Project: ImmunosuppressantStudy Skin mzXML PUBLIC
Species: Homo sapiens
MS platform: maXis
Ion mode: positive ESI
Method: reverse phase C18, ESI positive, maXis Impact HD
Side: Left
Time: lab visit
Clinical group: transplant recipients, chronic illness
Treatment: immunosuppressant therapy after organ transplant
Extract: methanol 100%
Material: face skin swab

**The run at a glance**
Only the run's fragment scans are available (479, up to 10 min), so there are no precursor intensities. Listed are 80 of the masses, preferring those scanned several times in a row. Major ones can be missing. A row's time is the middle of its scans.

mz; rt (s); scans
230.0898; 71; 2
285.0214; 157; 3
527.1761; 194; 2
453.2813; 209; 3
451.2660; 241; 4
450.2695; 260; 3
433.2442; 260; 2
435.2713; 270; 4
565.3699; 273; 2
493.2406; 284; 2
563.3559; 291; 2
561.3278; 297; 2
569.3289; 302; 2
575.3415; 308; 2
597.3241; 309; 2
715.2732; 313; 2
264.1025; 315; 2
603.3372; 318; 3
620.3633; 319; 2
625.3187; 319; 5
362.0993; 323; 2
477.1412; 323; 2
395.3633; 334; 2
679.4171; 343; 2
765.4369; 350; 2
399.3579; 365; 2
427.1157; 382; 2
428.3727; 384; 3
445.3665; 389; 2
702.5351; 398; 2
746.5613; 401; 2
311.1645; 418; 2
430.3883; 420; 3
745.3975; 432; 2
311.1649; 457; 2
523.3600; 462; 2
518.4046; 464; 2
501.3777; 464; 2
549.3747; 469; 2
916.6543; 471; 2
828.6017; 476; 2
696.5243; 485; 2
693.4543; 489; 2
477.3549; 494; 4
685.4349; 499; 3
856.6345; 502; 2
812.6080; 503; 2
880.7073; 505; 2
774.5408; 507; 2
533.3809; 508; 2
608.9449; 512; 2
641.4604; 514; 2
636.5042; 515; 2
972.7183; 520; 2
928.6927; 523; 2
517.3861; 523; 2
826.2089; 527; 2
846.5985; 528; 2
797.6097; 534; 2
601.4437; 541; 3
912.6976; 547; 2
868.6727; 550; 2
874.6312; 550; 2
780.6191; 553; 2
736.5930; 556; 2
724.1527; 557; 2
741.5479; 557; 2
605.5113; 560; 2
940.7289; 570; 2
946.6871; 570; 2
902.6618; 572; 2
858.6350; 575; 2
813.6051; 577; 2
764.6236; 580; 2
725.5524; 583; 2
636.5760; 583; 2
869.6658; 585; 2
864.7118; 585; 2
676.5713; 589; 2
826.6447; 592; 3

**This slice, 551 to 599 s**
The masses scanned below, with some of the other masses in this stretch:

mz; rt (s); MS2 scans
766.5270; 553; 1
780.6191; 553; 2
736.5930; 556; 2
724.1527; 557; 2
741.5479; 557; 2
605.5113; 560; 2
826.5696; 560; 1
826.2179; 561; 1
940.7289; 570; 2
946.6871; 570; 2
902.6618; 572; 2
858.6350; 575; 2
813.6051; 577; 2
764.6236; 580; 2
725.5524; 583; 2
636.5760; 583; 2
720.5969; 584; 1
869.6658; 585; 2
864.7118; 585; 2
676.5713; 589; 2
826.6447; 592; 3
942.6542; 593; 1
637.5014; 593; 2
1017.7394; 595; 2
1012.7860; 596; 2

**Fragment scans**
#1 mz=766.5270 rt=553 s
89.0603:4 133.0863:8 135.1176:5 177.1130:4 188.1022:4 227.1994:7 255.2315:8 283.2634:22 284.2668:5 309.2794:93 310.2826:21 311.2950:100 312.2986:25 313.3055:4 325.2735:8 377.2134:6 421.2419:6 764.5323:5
Best ion formula, uncertain: C37H77NNaO13+. This ion alone may not settle the call. Confidence 0.76.
Peak formulas, by exact mass: 133.0863 = C6H13O3+; 135.1176 = C10H15+; 177.1130 = C8H17O4+; 227.1994 = C14H27O2+; 255.2315 = C16H31O2+; 283.2634 = C18H35O2+; 311.2950 = C20H39O2+

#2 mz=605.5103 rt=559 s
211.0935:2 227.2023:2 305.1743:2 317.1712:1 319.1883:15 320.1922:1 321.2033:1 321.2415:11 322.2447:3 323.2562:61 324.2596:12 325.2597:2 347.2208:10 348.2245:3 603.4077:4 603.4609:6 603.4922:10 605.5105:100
Likely formula C36H70O5 ([M+Na]+, ion C36H70NaO5+). This ion alone may not settle the call. Confidence 0.83.

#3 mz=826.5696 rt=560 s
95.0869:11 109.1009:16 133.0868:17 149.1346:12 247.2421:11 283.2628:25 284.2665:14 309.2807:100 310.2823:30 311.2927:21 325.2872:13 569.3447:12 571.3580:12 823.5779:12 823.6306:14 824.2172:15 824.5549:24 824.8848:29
Fragments with one fitting formula: 133.0868 C6H13O3+, 109.1009 C8H13+.

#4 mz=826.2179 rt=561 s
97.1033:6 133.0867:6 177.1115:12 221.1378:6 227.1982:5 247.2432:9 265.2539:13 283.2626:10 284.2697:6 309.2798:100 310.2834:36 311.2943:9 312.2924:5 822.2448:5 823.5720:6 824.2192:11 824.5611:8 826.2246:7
Fragments with one fitting formula: 133.0867 C6H13O3+.

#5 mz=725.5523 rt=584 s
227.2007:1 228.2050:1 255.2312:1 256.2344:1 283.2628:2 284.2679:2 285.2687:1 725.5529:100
[M+Na]+ of C40H78O9; a weak lead is CCCCCCCCCCCCCCCC(=O)OCCOCCOCCOCCOCCOCCOC(=O)CCCCCCCCCCC or something close to it.

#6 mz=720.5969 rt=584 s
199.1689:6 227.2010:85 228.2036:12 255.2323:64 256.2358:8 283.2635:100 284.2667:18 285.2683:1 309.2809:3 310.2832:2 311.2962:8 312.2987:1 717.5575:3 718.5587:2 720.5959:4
Appears at about the same time as scan 5, and together they fit one molecule, C40H78O9, as [M+Na]+ there and [M+NH4]+ here. [M+NH4]+ of C40H78O9; probably CCCCCCCCCCCCCCCC(=O)OCCOCCOCCOCCOCCOCCOC(=O)CCCCCCCCCCC or a near isomer. Confidence 0.77.
Peak formulas, by exact mass: 199.1689 = C12H23O2+; 227.2010 = C14H27O2+; 255.2323 = C16H31O2+; 283.2635 = C18H35O2+; 311.2962 = C20H39O2+; 720.5959 = precursor

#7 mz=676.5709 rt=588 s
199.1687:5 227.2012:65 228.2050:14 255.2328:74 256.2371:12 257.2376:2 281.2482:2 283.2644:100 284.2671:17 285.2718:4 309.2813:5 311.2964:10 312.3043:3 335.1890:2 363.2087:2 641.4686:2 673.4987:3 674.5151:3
[M+NH4]+ of C38H74O8; probably CCCCCCCCCCCCCCCC(=O)OCCOCCOCCOCCOCCOC(=O)CCCCCCCCCCC or a near isomer. Confidence 0.71.
Peak formulas, by exact mass: 199.1687 = C12H23O2+; 227.2012 = C14H27O2+; 255.2328 = C16H31O2+; 283.2644 = C18H35O2+; 311.2964 = C20H39O2+

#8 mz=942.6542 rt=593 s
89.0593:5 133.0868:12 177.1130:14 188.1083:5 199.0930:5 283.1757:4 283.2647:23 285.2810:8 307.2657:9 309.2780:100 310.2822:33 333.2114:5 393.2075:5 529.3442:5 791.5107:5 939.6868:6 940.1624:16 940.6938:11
Fragments with one fitting formula: 133.0868 C6H13O3+, 89.0593 C4H9O2+.

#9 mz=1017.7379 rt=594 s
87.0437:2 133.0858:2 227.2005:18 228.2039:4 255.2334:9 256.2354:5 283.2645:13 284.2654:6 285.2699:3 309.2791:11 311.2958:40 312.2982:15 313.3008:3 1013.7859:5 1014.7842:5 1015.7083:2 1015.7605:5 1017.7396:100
[M+Na]+ of C54H106O15; a weak lead is CCCCCCCCCCCCCCCCCC(=O)OCCOCCOCCOCCOCCOCCOCCOCCOCCOCCOCCOCCOC(=O)CCCCCCCCCCC or something close to it. Confidence 0.68. Likely class: Glycerolipids. This ion alone may not settle the call.
Peak formulas, by exact mass: 87.0437 = C4H7O2+; 227.2005 = C14H27O2+; 255.2334 = C16H31O2+; 283.2645 = C18H35O2+; 311.2958 = C20H39O2+; 1017.7396 = precursor

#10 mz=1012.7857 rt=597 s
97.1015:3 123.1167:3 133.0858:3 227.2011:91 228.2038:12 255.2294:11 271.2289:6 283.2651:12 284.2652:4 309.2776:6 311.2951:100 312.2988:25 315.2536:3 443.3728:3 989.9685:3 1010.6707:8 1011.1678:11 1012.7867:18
Comes out with scan 9, and together they fit one molecule, C54H106O15, as [M+Na]+ there and [M+NH4]+ here. [M+NH4]+ of C54H106O15; probably CCCCCCCCCCCCCCCCCC(=O)OCCOCCOCCOCCOCCOCCOCCOCCOCCOCCOCCOCCOC(=O)CCCCCCCCCCC or a near isomer. Confidence 0.72. Likely class: Glycerolipids.
Peak formulas, by exact mass: 227.2011 = C14H27O2+; 283.2651 = C18H35O2+; 311.2951 = C20H39O2+; 1012.7867 = precursor

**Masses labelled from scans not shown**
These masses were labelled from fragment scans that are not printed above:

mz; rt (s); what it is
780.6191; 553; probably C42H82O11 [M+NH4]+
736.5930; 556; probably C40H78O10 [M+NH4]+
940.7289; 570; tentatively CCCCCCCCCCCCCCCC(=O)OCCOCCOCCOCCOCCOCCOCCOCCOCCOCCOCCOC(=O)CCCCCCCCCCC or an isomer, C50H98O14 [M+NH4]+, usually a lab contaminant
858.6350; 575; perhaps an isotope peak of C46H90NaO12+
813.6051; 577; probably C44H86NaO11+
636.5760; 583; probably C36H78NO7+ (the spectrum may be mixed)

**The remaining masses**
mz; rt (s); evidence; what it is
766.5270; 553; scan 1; tentatively C37H77NNaO13+
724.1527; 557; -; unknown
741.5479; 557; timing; probably [M+Na]+ of the molecule that gives 736.5930 (C40H78O10)
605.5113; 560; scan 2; probably C36H70O5 [M+Na]+
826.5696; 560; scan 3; unknown
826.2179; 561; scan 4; unknown
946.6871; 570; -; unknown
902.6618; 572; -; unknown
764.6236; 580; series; likely an ethoxylated polymer, one of a series with steps of C2H4O
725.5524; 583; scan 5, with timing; probably [M+Na]+ of the molecule that gives 720.5969 (C40H78O9), usually a lab contaminant
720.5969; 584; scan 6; likely CCCCCCCCCCCCCCCC(=O)OCCOCCOCCOCCOCCOCCOC(=O)CCCCCCCCCCC or an isomer, C40H78O9 [M+NH4]+, usually a lab contaminant
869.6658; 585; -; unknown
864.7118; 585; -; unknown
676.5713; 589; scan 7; likely CCCCCCCCCCCCCCCC(=O)OCCOCCOCCOCCOCCOC(=O)CCCCCCCCCCC or an isomer, C38H74O8 [M+NH4]+, usually a lab contaminant
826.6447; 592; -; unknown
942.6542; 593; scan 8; unknown
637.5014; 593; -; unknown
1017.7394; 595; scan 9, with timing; probably [M+Na]+ of the molecule that gives 1012.7860 (C54H106O15), usually a lab contaminant
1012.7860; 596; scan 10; likely CCCCCCCCCCCCCCCCCC(=O)OCCOCCOCCOCCOCCOCCOCCOCCOCCOCCOCCOCCOC(=O)CCCCCCCCCCC or an isomer, C54H106O15 [M+NH4]+, usually a lab contaminant

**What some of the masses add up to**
- At 556 s, 2 masses probably come from one molecule, C40H78O10: 736.5930 [M+NH4]+ and 741.5479 [M+Na]+.
- At 584 s, 2 masses probably come from one molecule, likely CCCCCCCCCCCCCCCC(=O)OCCOCCOCCOCCOCCOCCOC(=O)CCCCCCCCCCC or an isomer (C40H78O9), usually a lab contaminant: 720.5969 [M+NH4]+ and 725.5524 [M+Na]+.
- At 596 s, 2 masses probably come from one molecule, likely CCCCCCCCCCCCCCCCCC(=O)OCCOCCOCCOCCOCCOCCOCCOCCOCCOCCOCCOCCOC(=O)CCCCCCCCCCC or an isomer (C54H106O15), usually a lab contaminant: 1012.7860 [M+NH4]+ and 1017.7394 [M+Na]+.